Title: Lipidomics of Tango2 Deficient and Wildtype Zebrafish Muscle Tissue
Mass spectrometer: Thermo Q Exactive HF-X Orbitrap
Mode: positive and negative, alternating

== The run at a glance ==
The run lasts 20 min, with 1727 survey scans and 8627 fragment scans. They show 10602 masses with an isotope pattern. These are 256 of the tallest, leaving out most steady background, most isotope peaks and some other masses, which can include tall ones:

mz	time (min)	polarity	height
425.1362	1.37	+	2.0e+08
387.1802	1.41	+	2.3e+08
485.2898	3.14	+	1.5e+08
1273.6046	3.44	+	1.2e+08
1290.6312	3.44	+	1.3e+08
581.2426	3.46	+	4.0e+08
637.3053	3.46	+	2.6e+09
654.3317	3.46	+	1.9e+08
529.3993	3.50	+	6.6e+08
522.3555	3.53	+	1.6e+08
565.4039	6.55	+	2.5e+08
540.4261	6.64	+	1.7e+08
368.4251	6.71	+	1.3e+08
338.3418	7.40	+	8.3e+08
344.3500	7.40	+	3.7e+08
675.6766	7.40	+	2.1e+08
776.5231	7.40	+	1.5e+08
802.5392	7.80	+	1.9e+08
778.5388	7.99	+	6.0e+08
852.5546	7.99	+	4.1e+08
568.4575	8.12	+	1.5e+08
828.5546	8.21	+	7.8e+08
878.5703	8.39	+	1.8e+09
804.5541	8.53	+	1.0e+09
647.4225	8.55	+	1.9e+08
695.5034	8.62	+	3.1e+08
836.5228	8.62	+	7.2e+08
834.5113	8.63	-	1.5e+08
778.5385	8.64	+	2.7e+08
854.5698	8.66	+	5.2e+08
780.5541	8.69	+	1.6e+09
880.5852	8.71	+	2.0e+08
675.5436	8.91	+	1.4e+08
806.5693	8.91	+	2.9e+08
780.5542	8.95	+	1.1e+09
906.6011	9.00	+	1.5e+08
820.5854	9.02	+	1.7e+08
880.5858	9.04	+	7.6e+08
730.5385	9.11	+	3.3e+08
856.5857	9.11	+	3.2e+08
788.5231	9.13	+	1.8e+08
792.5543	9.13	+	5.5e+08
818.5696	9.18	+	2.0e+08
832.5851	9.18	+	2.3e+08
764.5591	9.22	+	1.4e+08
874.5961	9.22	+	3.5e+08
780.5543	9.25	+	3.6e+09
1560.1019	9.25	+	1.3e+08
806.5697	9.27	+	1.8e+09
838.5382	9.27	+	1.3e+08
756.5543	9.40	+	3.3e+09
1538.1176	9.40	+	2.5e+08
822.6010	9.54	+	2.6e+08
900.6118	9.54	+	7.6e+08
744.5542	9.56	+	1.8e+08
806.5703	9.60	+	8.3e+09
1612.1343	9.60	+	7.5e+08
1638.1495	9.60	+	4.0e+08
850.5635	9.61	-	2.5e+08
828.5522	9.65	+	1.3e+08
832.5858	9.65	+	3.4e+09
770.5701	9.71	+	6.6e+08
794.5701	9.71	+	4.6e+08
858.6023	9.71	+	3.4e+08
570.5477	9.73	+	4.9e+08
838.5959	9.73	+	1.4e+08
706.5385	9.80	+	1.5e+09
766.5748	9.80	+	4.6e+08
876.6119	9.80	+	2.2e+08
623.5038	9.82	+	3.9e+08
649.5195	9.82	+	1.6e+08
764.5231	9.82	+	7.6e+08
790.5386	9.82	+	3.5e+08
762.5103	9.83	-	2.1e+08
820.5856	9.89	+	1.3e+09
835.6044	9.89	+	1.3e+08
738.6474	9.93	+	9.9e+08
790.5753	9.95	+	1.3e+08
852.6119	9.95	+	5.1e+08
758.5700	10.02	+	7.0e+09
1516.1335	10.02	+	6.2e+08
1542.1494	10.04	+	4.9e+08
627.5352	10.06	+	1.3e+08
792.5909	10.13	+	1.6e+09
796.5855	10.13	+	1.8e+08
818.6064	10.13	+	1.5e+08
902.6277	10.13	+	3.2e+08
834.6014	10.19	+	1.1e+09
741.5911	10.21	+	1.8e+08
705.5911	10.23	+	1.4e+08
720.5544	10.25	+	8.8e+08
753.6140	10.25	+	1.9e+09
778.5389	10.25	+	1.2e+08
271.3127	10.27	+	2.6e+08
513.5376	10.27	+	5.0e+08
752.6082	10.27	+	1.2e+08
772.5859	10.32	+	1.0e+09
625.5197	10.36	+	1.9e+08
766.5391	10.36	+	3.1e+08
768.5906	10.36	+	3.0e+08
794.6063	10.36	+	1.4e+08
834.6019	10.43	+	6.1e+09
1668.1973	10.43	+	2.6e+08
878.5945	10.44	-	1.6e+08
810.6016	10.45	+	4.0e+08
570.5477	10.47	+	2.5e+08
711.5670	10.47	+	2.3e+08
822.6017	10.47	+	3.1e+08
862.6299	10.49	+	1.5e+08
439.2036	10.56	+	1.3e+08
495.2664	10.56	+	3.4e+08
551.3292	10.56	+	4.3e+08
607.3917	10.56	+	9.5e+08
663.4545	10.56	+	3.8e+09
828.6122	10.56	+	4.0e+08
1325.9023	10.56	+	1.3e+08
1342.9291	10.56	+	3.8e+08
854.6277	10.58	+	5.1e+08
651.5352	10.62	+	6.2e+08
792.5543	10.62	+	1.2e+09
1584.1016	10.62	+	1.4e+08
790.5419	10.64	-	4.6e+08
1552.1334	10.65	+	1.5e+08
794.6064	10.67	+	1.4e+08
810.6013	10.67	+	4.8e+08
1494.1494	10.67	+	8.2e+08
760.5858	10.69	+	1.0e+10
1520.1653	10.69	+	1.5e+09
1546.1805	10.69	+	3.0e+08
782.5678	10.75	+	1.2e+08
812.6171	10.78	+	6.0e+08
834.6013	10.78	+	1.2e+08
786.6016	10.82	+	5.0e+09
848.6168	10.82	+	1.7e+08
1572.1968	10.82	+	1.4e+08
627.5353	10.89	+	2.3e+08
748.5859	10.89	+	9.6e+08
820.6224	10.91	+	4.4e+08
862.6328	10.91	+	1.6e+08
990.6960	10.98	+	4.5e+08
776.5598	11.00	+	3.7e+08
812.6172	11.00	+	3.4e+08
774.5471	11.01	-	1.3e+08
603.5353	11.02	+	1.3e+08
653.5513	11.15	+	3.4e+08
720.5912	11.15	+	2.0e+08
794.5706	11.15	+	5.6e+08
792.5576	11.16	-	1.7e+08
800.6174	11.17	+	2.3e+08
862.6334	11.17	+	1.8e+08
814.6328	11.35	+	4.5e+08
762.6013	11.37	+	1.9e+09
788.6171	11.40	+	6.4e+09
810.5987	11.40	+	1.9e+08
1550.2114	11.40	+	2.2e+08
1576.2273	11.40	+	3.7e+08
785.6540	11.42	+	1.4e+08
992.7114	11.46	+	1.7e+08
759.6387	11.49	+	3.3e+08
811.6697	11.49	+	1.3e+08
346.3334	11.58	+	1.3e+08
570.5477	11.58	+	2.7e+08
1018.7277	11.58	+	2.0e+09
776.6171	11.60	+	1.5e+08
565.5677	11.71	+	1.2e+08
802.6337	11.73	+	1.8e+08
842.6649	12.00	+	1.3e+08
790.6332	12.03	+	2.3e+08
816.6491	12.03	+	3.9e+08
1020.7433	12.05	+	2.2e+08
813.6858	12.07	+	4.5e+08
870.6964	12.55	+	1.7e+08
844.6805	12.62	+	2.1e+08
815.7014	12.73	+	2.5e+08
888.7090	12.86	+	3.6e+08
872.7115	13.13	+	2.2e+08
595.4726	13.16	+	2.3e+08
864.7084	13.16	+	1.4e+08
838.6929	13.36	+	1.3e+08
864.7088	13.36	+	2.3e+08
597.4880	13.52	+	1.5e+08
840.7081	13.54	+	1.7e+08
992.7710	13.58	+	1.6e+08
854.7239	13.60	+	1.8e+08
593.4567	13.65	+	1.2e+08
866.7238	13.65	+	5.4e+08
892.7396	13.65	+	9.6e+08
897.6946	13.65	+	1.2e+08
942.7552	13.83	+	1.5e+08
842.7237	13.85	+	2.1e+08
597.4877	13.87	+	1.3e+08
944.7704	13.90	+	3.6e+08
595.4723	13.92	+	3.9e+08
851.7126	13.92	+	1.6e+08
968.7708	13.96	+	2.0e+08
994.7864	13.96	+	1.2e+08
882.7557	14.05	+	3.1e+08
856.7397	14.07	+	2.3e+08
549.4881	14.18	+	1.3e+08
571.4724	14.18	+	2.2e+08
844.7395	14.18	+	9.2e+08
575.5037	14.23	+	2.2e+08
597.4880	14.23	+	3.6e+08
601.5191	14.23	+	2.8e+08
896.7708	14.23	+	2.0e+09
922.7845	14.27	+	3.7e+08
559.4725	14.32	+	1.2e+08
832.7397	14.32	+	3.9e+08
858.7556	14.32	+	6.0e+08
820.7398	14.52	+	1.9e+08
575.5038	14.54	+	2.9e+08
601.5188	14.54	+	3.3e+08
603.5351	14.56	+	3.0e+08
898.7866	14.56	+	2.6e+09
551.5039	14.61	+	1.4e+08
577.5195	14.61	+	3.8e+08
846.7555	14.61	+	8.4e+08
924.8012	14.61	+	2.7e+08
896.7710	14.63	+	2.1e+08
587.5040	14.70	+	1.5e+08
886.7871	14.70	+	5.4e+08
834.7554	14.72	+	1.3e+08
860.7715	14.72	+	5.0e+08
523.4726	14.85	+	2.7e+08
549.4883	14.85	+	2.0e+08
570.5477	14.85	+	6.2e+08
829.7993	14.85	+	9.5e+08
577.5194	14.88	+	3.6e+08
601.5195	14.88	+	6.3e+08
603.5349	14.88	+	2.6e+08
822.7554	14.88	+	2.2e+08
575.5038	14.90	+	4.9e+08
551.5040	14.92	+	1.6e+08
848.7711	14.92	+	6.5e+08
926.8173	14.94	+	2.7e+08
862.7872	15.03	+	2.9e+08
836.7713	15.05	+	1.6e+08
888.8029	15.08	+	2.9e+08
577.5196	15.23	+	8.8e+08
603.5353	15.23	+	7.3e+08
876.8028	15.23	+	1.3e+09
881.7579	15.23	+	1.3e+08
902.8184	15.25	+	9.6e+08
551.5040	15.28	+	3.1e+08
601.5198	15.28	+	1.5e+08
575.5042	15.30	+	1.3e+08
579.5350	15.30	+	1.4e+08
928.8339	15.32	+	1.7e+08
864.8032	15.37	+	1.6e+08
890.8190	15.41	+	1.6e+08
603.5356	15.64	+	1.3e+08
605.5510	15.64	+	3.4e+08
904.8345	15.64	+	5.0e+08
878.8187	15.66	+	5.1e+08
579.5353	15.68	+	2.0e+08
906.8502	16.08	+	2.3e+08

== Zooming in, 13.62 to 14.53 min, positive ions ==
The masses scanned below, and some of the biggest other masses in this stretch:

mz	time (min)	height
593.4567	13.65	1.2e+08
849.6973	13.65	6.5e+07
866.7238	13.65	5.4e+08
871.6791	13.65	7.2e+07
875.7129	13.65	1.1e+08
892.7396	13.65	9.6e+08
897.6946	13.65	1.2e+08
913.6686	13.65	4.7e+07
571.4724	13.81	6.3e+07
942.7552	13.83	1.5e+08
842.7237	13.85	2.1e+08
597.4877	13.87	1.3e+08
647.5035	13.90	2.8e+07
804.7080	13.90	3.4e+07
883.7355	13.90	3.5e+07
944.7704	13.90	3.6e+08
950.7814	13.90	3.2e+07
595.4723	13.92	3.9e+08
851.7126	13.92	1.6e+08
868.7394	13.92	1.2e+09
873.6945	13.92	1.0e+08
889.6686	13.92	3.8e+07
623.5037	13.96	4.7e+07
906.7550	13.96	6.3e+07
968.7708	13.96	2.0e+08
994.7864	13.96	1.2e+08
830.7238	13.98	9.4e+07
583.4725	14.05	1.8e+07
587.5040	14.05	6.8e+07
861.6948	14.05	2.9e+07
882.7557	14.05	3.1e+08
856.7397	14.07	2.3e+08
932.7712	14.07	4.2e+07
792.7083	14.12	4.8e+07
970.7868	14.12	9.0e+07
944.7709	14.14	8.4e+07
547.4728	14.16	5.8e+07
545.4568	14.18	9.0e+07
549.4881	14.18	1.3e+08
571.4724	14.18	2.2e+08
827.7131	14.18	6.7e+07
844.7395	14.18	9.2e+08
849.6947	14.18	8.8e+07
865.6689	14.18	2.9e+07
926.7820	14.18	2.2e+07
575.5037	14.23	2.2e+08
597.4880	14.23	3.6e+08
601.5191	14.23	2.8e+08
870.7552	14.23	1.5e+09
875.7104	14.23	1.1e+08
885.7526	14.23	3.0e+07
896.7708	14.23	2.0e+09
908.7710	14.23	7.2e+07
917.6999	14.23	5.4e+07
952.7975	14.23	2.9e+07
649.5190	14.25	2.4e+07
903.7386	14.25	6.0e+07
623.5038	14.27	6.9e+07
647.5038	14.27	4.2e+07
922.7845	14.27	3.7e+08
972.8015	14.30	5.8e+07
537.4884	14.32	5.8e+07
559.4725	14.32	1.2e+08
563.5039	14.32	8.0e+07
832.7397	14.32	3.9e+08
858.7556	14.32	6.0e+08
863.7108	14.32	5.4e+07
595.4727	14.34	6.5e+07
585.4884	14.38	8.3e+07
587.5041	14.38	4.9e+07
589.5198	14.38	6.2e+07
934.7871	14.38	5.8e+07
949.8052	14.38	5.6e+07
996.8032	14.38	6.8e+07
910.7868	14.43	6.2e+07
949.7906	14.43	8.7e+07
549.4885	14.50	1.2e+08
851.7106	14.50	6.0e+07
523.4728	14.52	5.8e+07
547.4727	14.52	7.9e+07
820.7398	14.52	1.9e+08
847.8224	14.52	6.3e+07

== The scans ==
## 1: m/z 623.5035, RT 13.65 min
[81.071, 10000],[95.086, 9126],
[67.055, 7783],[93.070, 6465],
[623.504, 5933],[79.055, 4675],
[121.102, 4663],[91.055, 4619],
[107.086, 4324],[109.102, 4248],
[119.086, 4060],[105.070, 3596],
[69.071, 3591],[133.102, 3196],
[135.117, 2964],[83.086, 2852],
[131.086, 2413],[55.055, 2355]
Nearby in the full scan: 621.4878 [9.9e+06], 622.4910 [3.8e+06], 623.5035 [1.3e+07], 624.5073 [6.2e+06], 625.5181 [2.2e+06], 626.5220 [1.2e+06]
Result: Tentative composition C41H67O4+.
Assigned peaks:
- m/z 55.055 C4H7+
- m/z 67.055 C5H7+
- m/z 69.071 C5H9+
- m/z 79.055 C6H7+
- m/z 81.071 C6H9+
- m/z 83.086 C6H11+
- m/z 91.055 C7H7+
- m/z 93.070 C7H9+
- m/z 95.086 C7H11+
- m/z 105.070 C8H9+
- m/z 107.086 C8H11+
- m/z 109.102 C8H13+
- m/z 119.086 C9H11+
- m/z 121.102 C9H13+
- m/z 131.086 C10H11+
- m/z 133.102 C10H13+
- m/z 135.117 C10H15+
- m/z 623.504 C41H67O4+ (precursor)

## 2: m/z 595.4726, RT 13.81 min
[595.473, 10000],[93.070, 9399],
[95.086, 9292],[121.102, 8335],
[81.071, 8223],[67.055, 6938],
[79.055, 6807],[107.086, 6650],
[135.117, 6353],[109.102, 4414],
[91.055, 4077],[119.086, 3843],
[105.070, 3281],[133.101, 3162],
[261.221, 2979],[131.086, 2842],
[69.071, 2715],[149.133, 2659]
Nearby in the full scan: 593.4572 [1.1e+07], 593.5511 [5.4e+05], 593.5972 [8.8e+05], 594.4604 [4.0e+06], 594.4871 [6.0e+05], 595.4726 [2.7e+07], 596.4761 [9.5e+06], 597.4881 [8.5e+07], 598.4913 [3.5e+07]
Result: Tentative composition C39H63O4+.
Assigned peaks:
- m/z 67.055 C5H7+
- m/z 69.071 C5H9+
- m/z 79.055 C6H7+
- m/z 81.071 C6H9+
- m/z 91.055 C7H7+
- m/z 93.070 C7H9+
- m/z 95.086 C7H11+
- m/z 105.070 C8H9+
- m/z 107.086 C8H11+
- m/z 109.102 C8H13+
- m/z 119.086 C9H11+
- m/z 121.102 C9H13+
- m/z 131.086 C10H11+
- m/z 133.101 C10H13+
- m/z 135.117 C10H15+
- m/z 149.133 C11H17+
- m/z 261.221 C18H29O+
- m/z 595.473 C39H63O4+ (precursor)

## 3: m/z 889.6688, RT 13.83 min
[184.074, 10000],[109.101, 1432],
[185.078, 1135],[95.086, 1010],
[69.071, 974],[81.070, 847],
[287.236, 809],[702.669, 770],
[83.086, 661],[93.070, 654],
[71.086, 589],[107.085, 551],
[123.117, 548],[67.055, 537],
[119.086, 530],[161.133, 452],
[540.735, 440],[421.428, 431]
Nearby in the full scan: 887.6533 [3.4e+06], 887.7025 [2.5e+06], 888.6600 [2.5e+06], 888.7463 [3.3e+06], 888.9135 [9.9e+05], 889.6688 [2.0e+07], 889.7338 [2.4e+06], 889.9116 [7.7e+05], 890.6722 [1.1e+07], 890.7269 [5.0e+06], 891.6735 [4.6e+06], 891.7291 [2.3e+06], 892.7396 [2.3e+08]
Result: Low-mass fragments fit 123.117 C9H15+, 119.086 C9H11+, 109.101 C8H13+, 107.085 C8H11+, 95.086 C7H11+, 93.070 C7H9+, 83.086 C6H11+, 81.070 C6H9+, 71.086 C5H11+, 69.071 C5H9+, 67.055 C5H7+.

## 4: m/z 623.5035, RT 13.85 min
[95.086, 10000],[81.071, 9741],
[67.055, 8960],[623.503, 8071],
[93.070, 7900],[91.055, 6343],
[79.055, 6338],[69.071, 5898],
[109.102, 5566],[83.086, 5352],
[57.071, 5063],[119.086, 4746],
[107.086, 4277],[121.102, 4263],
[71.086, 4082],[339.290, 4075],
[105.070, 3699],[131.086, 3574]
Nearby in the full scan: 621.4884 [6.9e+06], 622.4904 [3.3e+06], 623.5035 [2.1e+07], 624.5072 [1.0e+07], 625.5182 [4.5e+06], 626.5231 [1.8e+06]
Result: Tentative composition C41H67O4+.
Assigned peaks:
- m/z 57.071 C4H9+
- m/z 67.055 C5H7+
- m/z 69.071 C5H9+
- m/z 71.086 C5H11+
- m/z 79.055 C6H7+
- m/z 81.071 C6H9+
- m/z 83.086 C6H11+
- m/z 91.055 C7H7+
- m/z 93.070 C7H9+
- m/z 95.086 C7H11+
- m/z 105.070 C8H9+
- m/z 107.086 C8H11+
- m/z 109.102 C8H13+
- m/z 119.086 C9H11+
- m/z 121.102 C9H13+
- m/z 131.086 C10H11+
- m/z 339.290 C21H39O3+
- m/z 623.503 C41H67O4+ (precursor)

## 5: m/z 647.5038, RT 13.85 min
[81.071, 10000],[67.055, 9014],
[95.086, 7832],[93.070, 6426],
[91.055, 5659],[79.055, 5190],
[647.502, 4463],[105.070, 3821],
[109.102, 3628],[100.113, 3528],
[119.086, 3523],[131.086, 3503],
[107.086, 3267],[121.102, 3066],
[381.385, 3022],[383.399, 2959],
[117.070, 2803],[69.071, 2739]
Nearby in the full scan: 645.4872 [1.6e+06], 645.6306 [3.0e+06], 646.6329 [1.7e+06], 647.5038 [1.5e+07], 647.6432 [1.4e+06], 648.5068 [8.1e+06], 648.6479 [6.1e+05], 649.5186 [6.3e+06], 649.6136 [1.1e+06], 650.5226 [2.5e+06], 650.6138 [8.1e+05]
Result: Ion C43H67O4+, likely [M+H-H2O]+ of C43H68O5; structure open.
Assigned peaks:
- m/z 67.055 C5H7+
- m/z 69.071 C5H9+
- m/z 79.055 C6H7+
- m/z 81.071 C6H9+
- m/z 91.055 C7H7+
- m/z 93.070 C7H9+
- m/z 95.086 C7H11+
- m/z 105.070 C8H9+
- m/z 107.086 C8H11+
- m/z 109.102 C8H13+
- m/z 117.070 C9H9+
- m/z 119.086 C9H11+
- m/z 121.102 C9H13+
- m/z 131.086 C10H11+
- m/z 647.502 C43H67O4+ (precursor)

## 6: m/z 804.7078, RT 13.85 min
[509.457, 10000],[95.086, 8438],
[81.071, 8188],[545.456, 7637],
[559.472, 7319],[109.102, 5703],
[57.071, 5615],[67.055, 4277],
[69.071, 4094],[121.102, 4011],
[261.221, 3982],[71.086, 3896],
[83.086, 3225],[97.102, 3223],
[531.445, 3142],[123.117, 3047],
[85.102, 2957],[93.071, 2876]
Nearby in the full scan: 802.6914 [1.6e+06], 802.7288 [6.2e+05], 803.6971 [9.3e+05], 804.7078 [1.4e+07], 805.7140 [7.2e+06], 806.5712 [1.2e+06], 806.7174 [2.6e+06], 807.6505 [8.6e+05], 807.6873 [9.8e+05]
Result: [M+NH4]+ of TG 47:3, C50H90O6 (rule-based lipid annotation).
Assigned peaks:
- m/z 57.071 C4H9+
- m/z 67.055 C5H7+
- m/z 69.071 C5H9+
- m/z 71.086 C5H11+
- m/z 81.071 C6H9+
- m/z 83.086 C6H11+
- m/z 85.102 C6H13+
- m/z 93.071 C7H9+
- m/z 95.086 C7H11+
- m/z 97.102 C7H13+
- m/z 109.102 C8H13+
- m/z 121.102 C9H13+
- m/z 123.117 C9H15+
- m/z 261.221 C18H29O+
- m/z 509.457 C32H61O4+
- m/z 531.445 C34H59O4+
- m/z 545.456 C35H61O4+
- m/z 559.472 C36H63O4+

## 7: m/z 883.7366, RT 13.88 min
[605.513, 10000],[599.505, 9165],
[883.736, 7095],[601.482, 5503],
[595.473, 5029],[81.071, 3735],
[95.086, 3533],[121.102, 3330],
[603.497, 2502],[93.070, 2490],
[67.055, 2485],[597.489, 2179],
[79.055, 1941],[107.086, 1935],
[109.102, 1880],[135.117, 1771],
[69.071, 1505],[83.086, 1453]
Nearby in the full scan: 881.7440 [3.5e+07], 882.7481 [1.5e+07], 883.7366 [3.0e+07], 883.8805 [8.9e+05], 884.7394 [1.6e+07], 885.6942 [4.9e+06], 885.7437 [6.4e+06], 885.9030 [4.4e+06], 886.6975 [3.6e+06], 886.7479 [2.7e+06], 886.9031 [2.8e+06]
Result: Low-mass fragments fit 135.117 C10H15+, 121.102 C9H13+, 109.102 C8H13+, 107.086 C8H11+, 95.086 C7H11+, 93.070 C7H9+, 83.086 C6H11+, 81.071 C6H9+, 79.055 C6H7+, 69.071 C5H9+, 67.055 C5H7+.

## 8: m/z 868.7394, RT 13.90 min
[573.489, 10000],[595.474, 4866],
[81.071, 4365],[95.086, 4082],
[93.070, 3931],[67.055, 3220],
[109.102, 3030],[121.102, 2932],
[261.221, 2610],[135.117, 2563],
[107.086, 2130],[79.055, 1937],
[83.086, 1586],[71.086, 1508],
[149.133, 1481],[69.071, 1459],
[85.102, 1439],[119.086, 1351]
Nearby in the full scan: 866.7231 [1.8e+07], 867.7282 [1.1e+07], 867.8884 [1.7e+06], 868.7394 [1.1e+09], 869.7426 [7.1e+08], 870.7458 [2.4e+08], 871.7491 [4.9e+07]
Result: Level 3: TG 52:6 | C55H94O6 | [M+NH4]+. Sum composition; the individual chains are not resolved.
Assigned peaks:
- m/z 67.055 C5H7+
- m/z 69.071 C5H9+
- m/z 71.086 C5H11+
- m/z 79.055 C6H7+
- m/z 81.071 C6H9+
- m/z 83.086 C6H11+
- m/z 85.102 C6H13+
- m/z 93.070 C7H9+
- m/z 95.086 C7H11+
- m/z 107.086 C8H11+
- m/z 109.102 C8H13+
- m/z 119.086 C9H11+
- m/z 121.102 C9H13+
- m/z 135.117 C10H15+
- m/z 149.133 C11H17+
- m/z 261.221 C18H29O+
- m/z 573.489 C37H65O4+
- m/z 595.474 C39H63O4+

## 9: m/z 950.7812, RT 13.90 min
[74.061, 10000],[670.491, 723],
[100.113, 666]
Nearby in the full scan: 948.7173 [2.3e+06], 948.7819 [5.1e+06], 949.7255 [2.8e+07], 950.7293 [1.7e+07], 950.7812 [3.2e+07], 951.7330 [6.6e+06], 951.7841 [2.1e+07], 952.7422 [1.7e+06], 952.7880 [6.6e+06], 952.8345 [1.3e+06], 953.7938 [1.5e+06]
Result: Low-mass fragments fit 100.113 C6H14N+, 74.061 C3H8NO+.

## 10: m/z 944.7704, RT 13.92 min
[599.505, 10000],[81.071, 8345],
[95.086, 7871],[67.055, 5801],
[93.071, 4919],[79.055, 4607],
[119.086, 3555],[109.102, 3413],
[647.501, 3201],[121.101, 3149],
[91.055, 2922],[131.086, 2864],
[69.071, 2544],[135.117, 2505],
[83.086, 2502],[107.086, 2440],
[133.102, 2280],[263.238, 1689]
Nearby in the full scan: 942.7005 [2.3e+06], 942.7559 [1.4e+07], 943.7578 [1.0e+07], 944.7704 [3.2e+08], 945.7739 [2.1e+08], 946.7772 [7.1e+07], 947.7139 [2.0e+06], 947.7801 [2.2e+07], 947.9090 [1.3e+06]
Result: triacylglycerol; TG 58:10; C61H98O6; [M+NH4]+.
Assigned peaks:
- m/z 67.055 C5H7+
- m/z 69.071 C5H9+
- m/z 79.055 C6H7+
- m/z 81.071 C6H9+
- m/z 83.086 C6H11+
- m/z 91.055 C7H7+
- m/z 93.071 C7H9+
- m/z 95.086 C7H11+
- m/z 107.086 C8H11+
- m/z 109.102 C8H13+
- m/z 119.086 C9H11+
- m/z 121.101 C9H13+
- m/z 131.086 C10H11+
- m/z 133.102 C10H13+
- m/z 135.117 C10H15+
- m/z 263.238 C18H31O+
- m/z 599.505 C39H67O4+

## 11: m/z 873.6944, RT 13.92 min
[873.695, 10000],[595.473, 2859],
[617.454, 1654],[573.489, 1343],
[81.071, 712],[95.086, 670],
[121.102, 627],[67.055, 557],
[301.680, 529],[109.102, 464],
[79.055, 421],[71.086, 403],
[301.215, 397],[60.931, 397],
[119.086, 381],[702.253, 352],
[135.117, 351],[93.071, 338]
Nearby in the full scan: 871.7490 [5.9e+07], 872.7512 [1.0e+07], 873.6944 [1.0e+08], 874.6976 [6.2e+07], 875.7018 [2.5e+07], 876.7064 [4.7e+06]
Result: Appears at about the same time as scan 8, and together they fit one molecule, C55H94O6, as [M+NH4]+ there and [M+Na]+ here. So this ion is probably C55H94NaO6+.
Assigned peaks:
- m/z 67.055 C5H7+
- m/z 71.086 C5H11+
- m/z 79.055 C6H7+
- m/z 81.071 C6H9+
- m/z 93.071 C7H9+
- m/z 95.086 C7H11+
- m/z 109.102 C8H13+
- m/z 119.086 C9H11+
- m/z 121.102 C9H13+
- m/z 135.117 C10H15+
- m/z 301.215 C18H30NaO2+
- m/z 617.454 C39H62NaO4+
- m/z 873.695 C55H94NaO6+ (precursor)

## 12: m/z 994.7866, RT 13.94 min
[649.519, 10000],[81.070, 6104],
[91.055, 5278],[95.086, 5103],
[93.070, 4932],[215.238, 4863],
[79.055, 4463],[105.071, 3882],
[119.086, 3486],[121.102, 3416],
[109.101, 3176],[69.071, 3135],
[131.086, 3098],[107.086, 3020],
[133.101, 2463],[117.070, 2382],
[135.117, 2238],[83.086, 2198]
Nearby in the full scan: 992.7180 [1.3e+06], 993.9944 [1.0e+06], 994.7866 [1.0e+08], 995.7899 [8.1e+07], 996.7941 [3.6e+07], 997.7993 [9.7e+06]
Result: Tentative composition C65H104NO6+.
Assigned peaks:
- m/z 69.071 C5H9+
- m/z 79.055 C6H7+
- m/z 81.070 C6H9+
- m/z 83.086 C6H11+
- m/z 91.055 C7H7+
- m/z 93.070 C7H9+
- m/z 95.086 C7H11+
- m/z 105.071 C8H9+
- m/z 107.086 C8H11+
- m/z 109.101 C8H13+
- m/z 117.070 C9H9+
- m/z 119.086 C9H11+
- m/z 121.102 C9H13+
- m/z 131.086 C10H11+
- m/z 133.101 C10H13+
- m/z 135.117 C10H15+
- m/z 215.238 C14H31O+
- m/z 649.519 C43H69O4+

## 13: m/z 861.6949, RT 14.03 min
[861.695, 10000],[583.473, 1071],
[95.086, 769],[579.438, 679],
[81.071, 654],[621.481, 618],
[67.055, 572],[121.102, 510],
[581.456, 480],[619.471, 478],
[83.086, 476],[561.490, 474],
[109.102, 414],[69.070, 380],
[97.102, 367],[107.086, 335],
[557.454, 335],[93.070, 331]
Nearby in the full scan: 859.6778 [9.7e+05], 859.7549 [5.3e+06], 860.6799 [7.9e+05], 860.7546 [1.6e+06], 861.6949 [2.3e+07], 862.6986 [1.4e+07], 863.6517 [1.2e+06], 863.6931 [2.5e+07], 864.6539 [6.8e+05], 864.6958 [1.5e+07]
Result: Ion C54H94NaO6+, likely [M+Na]+ of C54H94O6; structure open. Class: Glycerolipids.
Assigned peaks:
- m/z 67.055 C5H7+
- m/z 69.070 C5H9+
- m/z 81.071 C6H9+
- m/z 83.086 C6H11+
- m/z 93.070 C7H9+
- m/z 95.086 C7H11+
- m/z 97.102 C7H13+
- m/z 107.086 C8H11+
- m/z 109.102 C8H13+
- m/z 121.102 C9H13+
- m/z 557.454 C34H62NaO4+
- m/z 579.438 C36H60NaO4+
- m/z 581.456 C36H62NaO4+
- m/z 619.471 C39H64NaO4+
- m/z 861.695 C54H94NaO6+ (precursor)

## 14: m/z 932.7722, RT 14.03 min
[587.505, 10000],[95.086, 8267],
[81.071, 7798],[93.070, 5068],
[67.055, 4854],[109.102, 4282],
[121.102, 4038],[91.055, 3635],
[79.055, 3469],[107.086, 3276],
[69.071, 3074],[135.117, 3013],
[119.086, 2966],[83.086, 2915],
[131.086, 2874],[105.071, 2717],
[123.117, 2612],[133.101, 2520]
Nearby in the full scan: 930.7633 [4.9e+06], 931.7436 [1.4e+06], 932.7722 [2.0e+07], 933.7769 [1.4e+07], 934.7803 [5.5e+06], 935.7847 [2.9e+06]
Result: Lipid: TG 57:9 (C60H98O6, [M+NH4]+).
Assigned peaks:
- m/z 67.055 C5H7+
- m/z 69.071 C5H9+
- m/z 79.055 C6H7+
- m/z 81.071 C6H9+
- m/z 83.086 C6H11+
- m/z 91.055 C7H7+
- m/z 93.070 C7H9+
- m/z 95.086 C7H11+
- m/z 105.071 C8H9+
- m/z 107.086 C8H11+
- m/z 109.102 C8H13+
- m/z 119.086 C9H11+
- m/z 121.102 C9H13+
- m/z 123.117 C9H15+
- m/z 131.086 C10H11+
- m/z 133.101 C10H13+
- m/z 135.117 C10H15+
- m/z 587.505 C38H67O4+

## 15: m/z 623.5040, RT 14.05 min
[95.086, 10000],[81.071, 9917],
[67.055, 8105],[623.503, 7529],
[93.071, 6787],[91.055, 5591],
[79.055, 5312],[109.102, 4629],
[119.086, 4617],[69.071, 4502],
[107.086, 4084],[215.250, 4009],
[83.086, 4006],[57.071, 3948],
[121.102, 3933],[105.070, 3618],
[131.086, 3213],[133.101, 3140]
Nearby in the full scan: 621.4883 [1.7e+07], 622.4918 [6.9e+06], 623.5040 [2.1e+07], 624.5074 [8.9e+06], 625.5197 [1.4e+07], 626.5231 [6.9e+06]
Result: Tentative composition C41H67O4+.
Assigned peaks:
- m/z 57.071 C4H9+
- m/z 67.055 C5H7+
- m/z 69.071 C5H9+
- m/z 79.055 C6H7+
- m/z 81.071 C6H9+
- m/z 83.086 C6H11+
- m/z 91.055 C7H7+
- m/z 93.071 C7H9+
- m/z 95.086 C7H11+
- m/z 105.070 C8H9+
- m/z 107.086 C8H11+
- m/z 109.102 C8H13+
- m/z 119.086 C9H11+
- m/z 121.102 C9H13+
- m/z 131.086 C10H11+
- m/z 133.101 C10H13+
- m/z 623.503 C41H67O4+ (precursor)

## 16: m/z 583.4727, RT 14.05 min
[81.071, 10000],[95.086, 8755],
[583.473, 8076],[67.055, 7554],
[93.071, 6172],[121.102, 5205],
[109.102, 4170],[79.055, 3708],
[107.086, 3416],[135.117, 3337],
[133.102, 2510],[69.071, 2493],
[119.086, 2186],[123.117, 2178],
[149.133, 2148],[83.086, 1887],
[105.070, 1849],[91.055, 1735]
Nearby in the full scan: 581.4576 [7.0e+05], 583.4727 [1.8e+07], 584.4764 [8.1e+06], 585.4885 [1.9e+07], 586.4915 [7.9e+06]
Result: Comes out with scan 13, which has this ion among its fragments, so it may be a piece broken off in the ion source. Without that clue: Tentative composition C38H63O4+.
Assigned peaks:
- m/z 67.055 C5H7+
- m/z 69.071 C5H9+
- m/z 79.055 C6H7+
- m/z 81.071 C6H9+
- m/z 83.086 C6H11+
- m/z 91.055 C7H7+
- m/z 93.071 C7H9+
- m/z 95.086 C7H11+
- m/z 105.070 C8H9+
- m/z 107.086 C8H11+
- m/z 109.102 C8H13+
- m/z 119.086 C9H11+
- m/z 121.102 C9H13+
- m/z 123.117 C9H15+
- m/z 133.102 C10H13+
- m/z 135.117 C10H15+
- m/z 149.133 C11H17+
- m/z 583.473 C38H63O4+ (precursor)

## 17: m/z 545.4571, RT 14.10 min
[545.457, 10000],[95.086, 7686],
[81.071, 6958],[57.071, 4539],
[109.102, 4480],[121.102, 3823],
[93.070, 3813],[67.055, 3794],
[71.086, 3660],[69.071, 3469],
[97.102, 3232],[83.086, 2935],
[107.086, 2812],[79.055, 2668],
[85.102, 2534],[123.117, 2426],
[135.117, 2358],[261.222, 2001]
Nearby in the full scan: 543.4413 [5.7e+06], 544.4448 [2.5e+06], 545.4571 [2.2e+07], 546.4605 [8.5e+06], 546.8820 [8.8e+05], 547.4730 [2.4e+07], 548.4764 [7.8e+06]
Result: Tentative composition C35H61O4+.
Assigned peaks:
- m/z 57.071 C4H9+
- m/z 67.055 C5H7+
- m/z 69.071 C5H9+
- m/z 71.086 C5H11+
- m/z 79.055 C6H7+
- m/z 81.071 C6H9+
- m/z 83.086 C6H11+
- m/z 85.102 C6H13+
- m/z 93.070 C7H9+
- m/z 95.086 C7H11+
- m/z 97.102 C7H13+
- m/z 107.086 C8H11+
- m/z 109.102 C8H13+
- m/z 121.102 C9H13+
- m/z 123.117 C9H15+
- m/z 135.117 C10H15+
- m/z 261.222 C18H29O+
- m/z 545.457 C35H61O4+ (precursor)

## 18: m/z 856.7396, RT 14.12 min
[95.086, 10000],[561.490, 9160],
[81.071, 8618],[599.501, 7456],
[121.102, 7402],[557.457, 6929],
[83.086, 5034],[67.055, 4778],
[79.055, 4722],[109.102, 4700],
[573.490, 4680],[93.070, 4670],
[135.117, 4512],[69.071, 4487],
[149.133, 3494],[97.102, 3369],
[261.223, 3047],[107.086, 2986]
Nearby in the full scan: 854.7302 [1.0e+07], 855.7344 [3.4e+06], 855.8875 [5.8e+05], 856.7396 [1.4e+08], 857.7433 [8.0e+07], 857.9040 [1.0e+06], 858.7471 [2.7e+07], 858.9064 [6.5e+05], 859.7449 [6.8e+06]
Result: Comes out with scan 13, and together they fit one molecule, C54H94O6, as [M+Na]+ there and [M+NH4]+ here. Level 3: TG 51:5 | C54H94O6 | [M+NH4]+. Only the total of carbons and double bonds is known.
Assigned peaks:
- m/z 67.055 C5H7+
- m/z 69.071 C5H9+
- m/z 79.055 C6H7+
- m/z 81.071 C6H9+
- m/z 83.086 C6H11+
- m/z 93.070 C7H9+
- m/z 95.086 C7H11+
- m/z 97.102 C7H13+
- m/z 107.086 C8H11+
- m/z 109.102 C8H13+
- m/z 121.102 C9H13+
- m/z 135.117 C10H15+
- m/z 149.133 C11H17+
- m/z 261.223 C18H29O+
- m/z 557.457 C36H61O4+
- m/z 561.490 C36H65O4+
- m/z 573.490 C37H65O4+

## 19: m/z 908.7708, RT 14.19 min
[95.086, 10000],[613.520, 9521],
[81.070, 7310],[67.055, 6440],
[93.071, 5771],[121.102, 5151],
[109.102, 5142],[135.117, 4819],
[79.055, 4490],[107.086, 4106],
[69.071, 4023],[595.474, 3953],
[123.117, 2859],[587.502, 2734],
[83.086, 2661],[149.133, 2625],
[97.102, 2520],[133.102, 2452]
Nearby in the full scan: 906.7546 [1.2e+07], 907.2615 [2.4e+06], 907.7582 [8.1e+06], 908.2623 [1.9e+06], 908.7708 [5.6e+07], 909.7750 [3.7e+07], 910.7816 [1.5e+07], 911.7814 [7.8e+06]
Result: triacylglycerol; TG 55:7; C58H98O6; [M+NH4]+.
Assigned peaks:
- m/z 67.055 C5H7+
- m/z 69.071 C5H9+
- m/z 79.055 C6H7+
- m/z 81.070 C6H9+
- m/z 83.086 C6H11+
- m/z 93.071 C7H9+
- m/z 95.086 C7H11+
- m/z 97.102 C7H13+
- m/z 107.086 C8H11+
- m/z 109.102 C8H13+
- m/z 121.102 C9H13+
- m/z 123.117 C9H15+
- m/z 133.102 C10H13+
- m/z 135.117 C10H15+
- m/z 149.133 C11H17+
- m/z 595.474 C39H63O4+
- m/z 613.520 C40H69O4+

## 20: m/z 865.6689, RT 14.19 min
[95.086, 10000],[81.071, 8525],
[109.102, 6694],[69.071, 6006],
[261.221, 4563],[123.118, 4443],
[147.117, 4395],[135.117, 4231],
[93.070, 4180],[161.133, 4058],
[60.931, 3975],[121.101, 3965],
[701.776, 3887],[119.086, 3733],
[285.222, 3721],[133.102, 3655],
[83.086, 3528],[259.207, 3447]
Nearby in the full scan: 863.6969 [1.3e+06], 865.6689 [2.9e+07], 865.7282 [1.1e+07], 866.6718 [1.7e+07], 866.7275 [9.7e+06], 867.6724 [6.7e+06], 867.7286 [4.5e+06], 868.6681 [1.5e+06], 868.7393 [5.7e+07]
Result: Tentative composition C53H94KO6+.
Assigned peaks:
- m/z 69.071 C5H9+
- m/z 81.071 C6H9+
- m/z 83.086 C6H11+
- m/z 93.070 C7H9+
- m/z 95.086 C7H11+
- m/z 109.102 C8H13+
- m/z 119.086 C9H11+
- m/z 121.101 C9H13+
- m/z 123.118 C9H15+
- m/z 133.102 C10H13+
- m/z 135.117 C10H15+
- m/z 147.117 C11H15+
- m/z 161.133 C12H17+
- m/z 259.207 C18H27O+
- m/z 261.221 C18H29O+
- m/z 285.222 C20H29O+

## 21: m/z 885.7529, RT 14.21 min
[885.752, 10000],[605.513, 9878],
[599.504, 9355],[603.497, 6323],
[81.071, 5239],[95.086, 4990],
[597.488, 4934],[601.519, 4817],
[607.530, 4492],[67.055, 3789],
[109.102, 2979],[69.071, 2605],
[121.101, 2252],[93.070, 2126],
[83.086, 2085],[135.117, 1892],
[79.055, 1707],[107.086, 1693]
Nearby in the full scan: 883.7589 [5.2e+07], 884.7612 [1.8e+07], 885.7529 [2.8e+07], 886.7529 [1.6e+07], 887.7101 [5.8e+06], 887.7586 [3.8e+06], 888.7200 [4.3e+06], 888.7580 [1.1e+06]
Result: Low-mass fragments fit 135.117 C10H15+, 121.101 C9H13+, 109.102 C8H13+, 107.086 C8H11+, 95.086 C7H11+, 93.070 C7H9+, 83.086 C6H11+, 81.071 C6H9+, 79.055 C6H7+, 69.071 C5H9+, 67.055 C5H7+.

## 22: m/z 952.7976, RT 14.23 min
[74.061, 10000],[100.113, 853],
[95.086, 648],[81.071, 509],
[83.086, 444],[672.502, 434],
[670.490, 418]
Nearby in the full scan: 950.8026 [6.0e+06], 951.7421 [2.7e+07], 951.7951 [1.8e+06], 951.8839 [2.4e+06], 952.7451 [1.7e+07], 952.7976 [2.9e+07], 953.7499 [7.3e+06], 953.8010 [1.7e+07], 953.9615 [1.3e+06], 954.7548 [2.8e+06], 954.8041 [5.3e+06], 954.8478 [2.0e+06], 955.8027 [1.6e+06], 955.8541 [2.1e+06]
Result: Tentative composition C60H106NO7+. Another ion of the same compound would help confirm this.
Assigned peaks:
- m/z 74.061 C3H8NO+
- m/z 81.071 C6H9+
- m/z 83.086 C6H11+
- m/z 95.086 C7H11+
- m/z 100.113 C6H14N+

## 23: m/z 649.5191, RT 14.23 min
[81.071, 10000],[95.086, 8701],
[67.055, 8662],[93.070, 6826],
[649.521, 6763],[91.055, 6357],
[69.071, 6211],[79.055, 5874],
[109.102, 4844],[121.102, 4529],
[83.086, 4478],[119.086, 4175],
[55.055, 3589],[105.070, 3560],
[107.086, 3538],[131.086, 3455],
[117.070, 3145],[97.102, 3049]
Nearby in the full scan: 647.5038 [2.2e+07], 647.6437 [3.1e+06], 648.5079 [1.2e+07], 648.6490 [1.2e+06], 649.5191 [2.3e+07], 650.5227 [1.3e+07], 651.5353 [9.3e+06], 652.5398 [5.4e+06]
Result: Ion C43H69O4+, likely [M+H-H2O]+ of C43H70O5; structure open.
Assigned peaks:
- m/z 55.055 C4H7+
- m/z 67.055 C5H7+
- m/z 69.071 C5H9+
- m/z 79.055 C6H7+
- m/z 81.071 C6H9+
- m/z 83.086 C6H11+
- m/z 91.055 C7H7+
- m/z 93.070 C7H9+
- m/z 95.086 C7H11+
- m/z 97.102 C7H13+
- m/z 105.070 C8H9+
- m/z 107.086 C8H11+
- m/z 109.102 C8H13+
- m/z 117.070 C9H9+
- m/z 119.086 C9H11+
- m/z 121.102 C9H13+
- m/z 131.086 C10H11+
- m/z 649.521 C43H69O4+ (precursor)

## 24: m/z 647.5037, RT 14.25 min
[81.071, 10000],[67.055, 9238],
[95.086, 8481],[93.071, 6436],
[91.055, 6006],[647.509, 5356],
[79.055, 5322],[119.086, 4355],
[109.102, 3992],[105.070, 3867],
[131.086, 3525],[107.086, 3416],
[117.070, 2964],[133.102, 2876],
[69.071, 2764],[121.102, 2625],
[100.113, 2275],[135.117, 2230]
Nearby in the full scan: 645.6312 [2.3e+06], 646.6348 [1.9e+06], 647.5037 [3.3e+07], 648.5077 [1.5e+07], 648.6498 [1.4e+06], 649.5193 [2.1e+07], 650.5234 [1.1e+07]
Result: Ion C43H67O4+, likely [M+H-H2O]+ of C43H68O5; structure open.
Assigned peaks:
- m/z 67.055 C5H7+
- m/z 69.071 C5H9+
- m/z 79.055 C6H7+
- m/z 81.071 C6H9+
- m/z 91.055 C7H7+
- m/z 93.071 C7H9+
- m/z 95.086 C7H11+
- m/z 105.070 C8H9+
- m/z 107.086 C8H11+
- m/z 109.102 C8H13+
- m/z 117.070 C9H9+
- m/z 119.086 C9H11+
- m/z 121.102 C9H13+
- m/z 131.086 C10H11+
- m/z 133.102 C10H13+
- m/z 135.117 C10H15+
- m/z 647.509 C43H67O4+ (precursor)

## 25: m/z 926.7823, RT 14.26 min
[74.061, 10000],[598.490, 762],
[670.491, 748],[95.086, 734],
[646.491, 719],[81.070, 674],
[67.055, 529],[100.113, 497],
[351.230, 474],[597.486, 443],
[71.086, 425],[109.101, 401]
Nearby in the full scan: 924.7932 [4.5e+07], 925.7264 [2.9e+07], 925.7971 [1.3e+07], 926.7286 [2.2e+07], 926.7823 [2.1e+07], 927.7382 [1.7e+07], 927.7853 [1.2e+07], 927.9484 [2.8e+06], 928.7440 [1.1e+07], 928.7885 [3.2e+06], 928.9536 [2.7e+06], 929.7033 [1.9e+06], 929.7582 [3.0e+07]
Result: Tentative composition C58H104NO7+. Another ion of the same compound would help confirm this. The spectrum may be mixed.
Assigned peaks:
- m/z 67.055 C5H7+
- m/z 71.086 C5H11+
- m/z 74.061 C3H8NO+
- m/z 81.070 C6H9+
- m/z 95.086 C7H11+
- m/z 100.113 C6H14N+
- m/z 109.101 C8H13+

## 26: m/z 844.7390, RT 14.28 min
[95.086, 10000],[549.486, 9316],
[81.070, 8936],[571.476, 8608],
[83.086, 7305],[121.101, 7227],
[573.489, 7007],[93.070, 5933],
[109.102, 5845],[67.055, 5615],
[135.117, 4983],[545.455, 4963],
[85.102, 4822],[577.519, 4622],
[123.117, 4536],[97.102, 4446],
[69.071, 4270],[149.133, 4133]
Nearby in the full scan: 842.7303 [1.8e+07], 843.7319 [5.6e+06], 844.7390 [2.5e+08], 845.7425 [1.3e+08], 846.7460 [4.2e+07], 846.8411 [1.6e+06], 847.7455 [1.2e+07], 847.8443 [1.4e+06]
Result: Elutes with scan 20, and together they fit one molecule, C53H94O6, as [M+K]+ there and [M+NH4]+ here. triacylglycerol; TG 50:4; C53H94O6; [M+NH4]+. Sum composition; the individual chains are not resolved.
Assigned peaks:
- m/z 67.055 C5H7+
- m/z 69.071 C5H9+
- m/z 81.070 C6H9+
- m/z 83.086 C6H11+
- m/z 85.102 C6H13+
- m/z 93.070 C7H9+
- m/z 95.086 C7H11+
- m/z 97.102 C7H13+
- m/z 109.102 C8H13+
- m/z 121.101 C9H13+
- m/z 123.117 C9H15+
- m/z 135.117 C10H15+
- m/z 149.133 C11H17+
- m/z 571.476 C37H63O4+
- m/z 573.489 C37H65O4+
- m/z 577.519 C37H69O4+

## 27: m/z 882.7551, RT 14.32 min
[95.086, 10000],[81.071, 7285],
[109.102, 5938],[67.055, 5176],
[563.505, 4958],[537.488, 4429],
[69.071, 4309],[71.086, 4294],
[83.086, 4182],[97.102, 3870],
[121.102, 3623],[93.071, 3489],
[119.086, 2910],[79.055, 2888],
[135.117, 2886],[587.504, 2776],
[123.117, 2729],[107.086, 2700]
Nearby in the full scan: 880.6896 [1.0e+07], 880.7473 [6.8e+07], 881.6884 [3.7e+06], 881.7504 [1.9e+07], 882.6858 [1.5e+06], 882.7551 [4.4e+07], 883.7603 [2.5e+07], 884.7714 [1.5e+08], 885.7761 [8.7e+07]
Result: Ion C56H100NO6+, likely [M+NH4]+ of C56H96O6; structure open.
Assigned peaks:
- m/z 67.055 C5H7+
- m/z 69.071 C5H9+
- m/z 71.086 C5H11+
- m/z 79.055 C6H7+
- m/z 81.071 C6H9+
- m/z 83.086 C6H11+
- m/z 93.071 C7H9+
- m/z 95.086 C7H11+
- m/z 97.102 C7H13+
- m/z 107.086 C8H11+
- m/z 109.102 C8H13+
- m/z 119.086 C9H11+
- m/z 121.102 C9H13+
- m/z 123.117 C9H15+
- m/z 135.117 C10H15+
- m/z 537.488 C34H65O4+
- m/z 563.505 C36H67O4+
- m/z 587.504 C38H67O4+

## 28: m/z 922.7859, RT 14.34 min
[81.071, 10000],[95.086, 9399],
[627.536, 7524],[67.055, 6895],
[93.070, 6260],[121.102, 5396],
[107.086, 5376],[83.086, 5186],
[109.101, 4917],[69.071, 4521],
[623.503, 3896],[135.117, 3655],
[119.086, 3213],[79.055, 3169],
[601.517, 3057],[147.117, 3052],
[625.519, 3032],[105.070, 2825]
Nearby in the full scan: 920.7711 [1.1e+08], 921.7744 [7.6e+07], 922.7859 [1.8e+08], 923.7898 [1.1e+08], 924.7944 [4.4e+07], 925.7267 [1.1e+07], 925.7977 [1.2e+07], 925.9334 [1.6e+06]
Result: triacylglycerol; TG 56:7; C59H100O6; [M+NH4]+.
Assigned peaks:
- m/z 67.055 C5H7+
- m/z 69.071 C5H9+
- m/z 79.055 C6H7+
- m/z 81.071 C6H9+
- m/z 83.086 C6H11+
- m/z 93.070 C7H9+
- m/z 95.086 C7H11+
- m/z 105.070 C8H9+
- m/z 107.086 C8H11+
- m/z 109.101 C8H13+
- m/z 119.086 C9H11+
- m/z 121.102 C9H13+
- m/z 135.117 C10H15+
- m/z 147.117 C11H15+
- m/z 623.503 C41H67O4+
- m/z 625.519 C41H69O4+
- m/z 627.536 C41H71O4+

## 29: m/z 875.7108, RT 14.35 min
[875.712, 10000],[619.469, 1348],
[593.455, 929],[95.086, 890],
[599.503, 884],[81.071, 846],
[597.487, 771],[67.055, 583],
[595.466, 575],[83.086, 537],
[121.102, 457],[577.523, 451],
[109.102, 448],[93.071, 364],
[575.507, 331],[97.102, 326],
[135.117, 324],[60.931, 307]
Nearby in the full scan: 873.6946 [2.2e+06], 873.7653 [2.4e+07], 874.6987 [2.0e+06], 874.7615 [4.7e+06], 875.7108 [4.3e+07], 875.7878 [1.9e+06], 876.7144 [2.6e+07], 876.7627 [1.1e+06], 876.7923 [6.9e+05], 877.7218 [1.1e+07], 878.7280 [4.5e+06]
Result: Tentative composition C55H96NaO6+.
Assigned peaks:
- m/z 67.055 C5H7+
- m/z 81.071 C6H9+
- m/z 83.086 C6H11+
- m/z 93.071 C7H9+
- m/z 95.086 C7H11+
- m/z 97.102 C7H13+
- m/z 109.102 C8H13+
- m/z 121.102 C9H13+
- m/z 135.117 C10H15+
- m/z 575.507 C37H67O4+
- m/z 577.523 C37H69O4+
- m/z 593.455 C37H62NaO4+
- m/z 597.487 C37H66NaO4+
- m/z 619.469 C39H64NaO4+
- m/z 875.712 C55H96NaO6+ (precursor)

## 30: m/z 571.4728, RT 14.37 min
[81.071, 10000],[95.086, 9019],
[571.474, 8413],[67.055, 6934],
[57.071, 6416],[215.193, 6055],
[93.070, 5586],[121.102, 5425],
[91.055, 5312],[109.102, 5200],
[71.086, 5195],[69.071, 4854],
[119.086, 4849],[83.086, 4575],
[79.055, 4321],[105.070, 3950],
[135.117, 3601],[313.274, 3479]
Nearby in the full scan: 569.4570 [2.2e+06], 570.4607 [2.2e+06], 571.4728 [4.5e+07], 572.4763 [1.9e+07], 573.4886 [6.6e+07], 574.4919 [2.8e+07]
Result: Ion formula C35H64NaO4+; adduct and structure open. Another ion of the same compound would help confirm this.
Assigned peaks:
- m/z 57.071 C4H9+
- m/z 67.055 C5H7+
- m/z 69.071 C5H9+
- m/z 71.086 C5H11+
- m/z 79.055 C6H7+
- m/z 81.071 C6H9+
- m/z 83.086 C6H11+
- m/z 91.055 C7H7+
- m/z 93.070 C7H9+
- m/z 95.086 C7H11+
- m/z 105.070 C8H9+
- m/z 109.102 C8H13+
- m/z 119.086 C9H11+
- m/z 121.102 C9H13+
- m/z 135.117 C10H15+
- m/z 313.274 C19H37O3+
- m/z 571.474 C35H64NaO4+ (precursor)

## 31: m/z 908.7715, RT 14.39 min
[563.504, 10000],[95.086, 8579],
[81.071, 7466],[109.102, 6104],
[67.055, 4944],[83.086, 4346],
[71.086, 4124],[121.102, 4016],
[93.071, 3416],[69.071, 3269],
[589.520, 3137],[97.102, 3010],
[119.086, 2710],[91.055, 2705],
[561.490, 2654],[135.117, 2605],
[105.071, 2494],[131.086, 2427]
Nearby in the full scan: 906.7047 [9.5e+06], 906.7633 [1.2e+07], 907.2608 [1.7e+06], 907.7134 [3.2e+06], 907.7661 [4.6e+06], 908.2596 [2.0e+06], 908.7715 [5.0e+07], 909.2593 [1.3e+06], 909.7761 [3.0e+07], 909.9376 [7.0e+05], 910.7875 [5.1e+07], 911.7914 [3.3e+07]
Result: [M+NH4]+ of TG 55:7, C58H98O6 (rule-based lipid annotation). Only the total of carbons and double bonds is known.
Assigned peaks:
- m/z 67.055 C5H7+
- m/z 69.071 C5H9+
- m/z 71.086 C5H11+
- m/z 81.071 C6H9+
- m/z 83.086 C6H11+
- m/z 91.055 C7H7+
- m/z 93.071 C7H9+
- m/z 95.086 C7H11+
- m/z 97.102 C7H13+
- m/z 105.071 C8H9+
- m/z 109.102 C8H13+
- m/z 119.086 C9H11+
- m/z 121.102 C9H13+
- m/z 131.086 C10H11+
- m/z 135.117 C10H15+
- m/z 561.490 C36H65O4+
- m/z 563.504 C36H67O4+
- m/z 589.520 C38H69O4+

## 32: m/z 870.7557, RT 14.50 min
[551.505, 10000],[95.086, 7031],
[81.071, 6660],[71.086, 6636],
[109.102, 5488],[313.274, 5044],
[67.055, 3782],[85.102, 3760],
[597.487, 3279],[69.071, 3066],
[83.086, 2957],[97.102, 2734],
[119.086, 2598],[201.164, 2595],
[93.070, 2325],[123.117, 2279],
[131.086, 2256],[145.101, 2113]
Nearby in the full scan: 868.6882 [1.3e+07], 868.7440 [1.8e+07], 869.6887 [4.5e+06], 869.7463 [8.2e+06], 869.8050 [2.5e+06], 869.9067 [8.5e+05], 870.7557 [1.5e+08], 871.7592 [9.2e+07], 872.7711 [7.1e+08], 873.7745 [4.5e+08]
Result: Lipid: TG 52:5 (C55H96O6, [M+NH4]+).
Assigned peaks:
- m/z 67.055 C5H7+
- m/z 69.071 C5H9+
- m/z 71.086 C5H11+
- m/z 81.071 C6H9+
- m/z 83.086 C6H11+
- m/z 85.102 C6H13+
- m/z 93.070 C7H9+
- m/z 95.086 C7H11+
- m/z 97.102 C7H13+
- m/z 109.102 C8H13+
- m/z 119.086 C9H11+
- m/z 123.117 C9H15+
- m/z 131.086 C10H11+
- m/z 145.101 C11H13+
- m/z 201.164 C15H21+
- m/z 313.274 C19H37O3+
- m/z 551.505 C35H67O4+

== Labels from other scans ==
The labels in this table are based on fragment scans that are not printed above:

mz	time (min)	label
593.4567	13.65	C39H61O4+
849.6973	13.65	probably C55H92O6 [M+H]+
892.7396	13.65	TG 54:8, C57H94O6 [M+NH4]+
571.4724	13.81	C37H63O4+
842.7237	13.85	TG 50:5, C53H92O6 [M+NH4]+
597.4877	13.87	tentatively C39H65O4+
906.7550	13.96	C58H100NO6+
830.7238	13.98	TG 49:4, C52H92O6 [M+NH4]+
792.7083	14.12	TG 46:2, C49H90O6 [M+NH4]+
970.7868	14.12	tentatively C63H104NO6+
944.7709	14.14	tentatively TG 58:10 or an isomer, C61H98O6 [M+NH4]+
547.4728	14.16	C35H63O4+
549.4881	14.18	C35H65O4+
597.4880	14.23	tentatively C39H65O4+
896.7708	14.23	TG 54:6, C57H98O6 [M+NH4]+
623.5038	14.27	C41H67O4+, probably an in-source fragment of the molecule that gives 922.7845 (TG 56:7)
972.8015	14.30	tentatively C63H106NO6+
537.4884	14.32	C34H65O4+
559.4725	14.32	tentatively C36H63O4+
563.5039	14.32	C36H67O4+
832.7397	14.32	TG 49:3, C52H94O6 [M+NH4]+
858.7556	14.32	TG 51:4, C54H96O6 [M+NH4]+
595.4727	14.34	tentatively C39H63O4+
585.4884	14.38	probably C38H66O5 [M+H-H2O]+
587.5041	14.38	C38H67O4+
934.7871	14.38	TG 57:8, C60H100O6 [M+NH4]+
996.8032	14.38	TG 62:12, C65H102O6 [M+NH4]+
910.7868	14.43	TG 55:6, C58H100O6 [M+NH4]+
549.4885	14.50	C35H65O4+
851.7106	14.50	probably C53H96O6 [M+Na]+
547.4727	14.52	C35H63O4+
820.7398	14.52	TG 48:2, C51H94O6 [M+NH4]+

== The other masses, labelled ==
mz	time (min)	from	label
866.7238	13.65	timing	probably [M+NH4]+ of the molecule that gives 849.6973 (C55H92O6)
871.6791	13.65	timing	probably [M+Na]+ of the molecule that gives 849.6973 (C55H92O6)
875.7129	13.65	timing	probably [M+H]+ of the molecule that gives 892.7396 (TG 54:8)
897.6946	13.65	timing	probably [M+Na]+ of the molecule that gives 892.7396 (TG 54:8)
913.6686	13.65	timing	probably [M+K]+ of the molecule that gives 892.7396 (TG 54:8)
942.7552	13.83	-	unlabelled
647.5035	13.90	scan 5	probably C43H68O5 [M+H-H2O]+
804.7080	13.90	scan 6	TG 47:3, C50H90O6 [M+NH4]+
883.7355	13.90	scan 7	unlabelled
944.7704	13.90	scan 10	TG 58:10, C61H98O6 [M+NH4]+
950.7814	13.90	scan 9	unlabelled
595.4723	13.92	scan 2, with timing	C39H63O4+, probably an in-source fragment of the molecule that gives 868.7394 (TG 52:6)
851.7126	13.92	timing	probably [M+H]+ of the molecule that gives 868.7394 (TG 52:6)
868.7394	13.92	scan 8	TG 52:6, C55H94O6 [M+NH4]+
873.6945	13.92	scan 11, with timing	probably [M+Na]+ of the molecule that gives 868.7394 (TG 52:6)
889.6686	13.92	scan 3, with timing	probably [M+K]+ of the molecule that gives 868.7394 (TG 52:6)
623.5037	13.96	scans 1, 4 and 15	tentatively C41H67O4+
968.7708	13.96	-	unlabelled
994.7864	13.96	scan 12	tentatively C65H104NO6+
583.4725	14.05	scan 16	tentatively C38H63O4+
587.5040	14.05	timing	probably an in-source fragment of the molecule that gives 932.7712 (TG 57:9)
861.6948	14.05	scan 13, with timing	probably [M+Na]+ of the molecule that gives 856.7397 (TG 51:5)
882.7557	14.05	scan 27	probably C56H96O6 [M+NH4]+
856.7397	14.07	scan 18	TG 51:5, C54H94O6 [M+NH4]+
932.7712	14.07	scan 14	TG 57:9, C60H98O6 [M+NH4]+
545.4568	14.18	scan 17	tentatively C35H61O4+
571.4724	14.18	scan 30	probably C35H64NaO4+
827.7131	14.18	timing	probably [M+H]+ of the molecule that gives 844.7395 (TG 50:4)
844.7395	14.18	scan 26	TG 50:4, C53H94O6 [M+NH4]+
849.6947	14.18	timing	probably [M+Na]+ of the molecule that gives 844.7395 (TG 50:4)
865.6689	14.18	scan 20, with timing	probably [M+K]+ of the molecule that gives 844.7395 (TG 50:4)
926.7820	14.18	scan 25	tentatively C58H104NO7+ (the spectrum may be mixed)
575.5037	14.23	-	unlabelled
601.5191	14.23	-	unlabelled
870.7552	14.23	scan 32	TG 52:5, C55H96O6 [M+NH4]+
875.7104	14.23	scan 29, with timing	probably [M+Na]+ of the molecule that gives 870.7552 (TG 52:5)
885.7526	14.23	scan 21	unlabelled
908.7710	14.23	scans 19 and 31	TG 55:7, C58H98O6 [M+NH4]+
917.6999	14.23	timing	probably [M+K]+ of the molecule that gives 896.7708 (TG 54:6)
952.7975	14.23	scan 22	tentatively C60H106NO7+
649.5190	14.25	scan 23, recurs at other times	probably C43H70O5 [M+H-H2O]+ (perhaps background, or a peak's tail)
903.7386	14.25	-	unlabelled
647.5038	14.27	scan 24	probably C43H68O5 [M+H-H2O]+
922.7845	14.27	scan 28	TG 56:7, C59H100O6 [M+NH4]+
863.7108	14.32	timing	probably [M+Na]+ of the molecule that gives 858.7556 (TG 51:4)
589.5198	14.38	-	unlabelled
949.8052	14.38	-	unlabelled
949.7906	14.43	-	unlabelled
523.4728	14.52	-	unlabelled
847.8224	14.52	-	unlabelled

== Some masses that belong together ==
- At 13.65 min, 4 masses probably come from one molecule, TG 54:8 (C57H94O6): 892.7396 [M+NH4]+, 875.7129 [M+H]+, 897.6946 [M+Na]+ and 913.6686 [M+K]+.
- At 13.65 min, 3 masses probably come from one molecule, C55H92O6: 849.6973 [M+H]+, 871.6791 [M+Na]+ and 866.7238 [M+NH4]+.
- At 13.92 min, 5 masses probably come from one molecule, TG 52:6 (C55H94O6): 868.7394 [M+NH4]+, 851.7126 [M+H]+, 873.6945 [M+Na]+, 889.6686 [M+K]+ and 595.4723 fragment.
- At 14.07 min, 2 masses probably come from one molecule, TG 51:5 (C54H94O6): 856.7397 [M+NH4]+ and 861.6948 [M+Na]+.
- At 14.07 min, 2 masses probably come from one molecule, TG 57:9 (C60H98O6): 932.7712 [M+NH4]+ and 587.5040 fragment.
- At 14.18 min, 4 masses probably come from one molecule, TG 50:4 (C53H94O6): 844.7395 [M+NH4]+, 827.7131 [M+H]+, 849.6947 [M+Na]+ and 865.6689 [M+K]+.
- At 14.23 min, 2 masses probably come from one molecule, TG 52:5 (C55H96O6): 870.7552 [M+NH4]+ and 875.7104 [M+Na]+.
- At 14.23 min, 2 masses probably come from one molecule, TG 54:6 (C57H98O6): 896.7708 [M+NH4]+ and 917.6999 [M+K]+.
- At 14.27 min, 2 masses probably come from one molecule, TG 56:7 (C59H100O6): 922.7845 [M+NH4]+ and 623.5038 fragment.
- At 14.32 min, 2 masses probably come from one molecule, TG 51:4 (C54H96O6): 858.7556 [M+NH4]+ and 863.7108 [M+Na]+.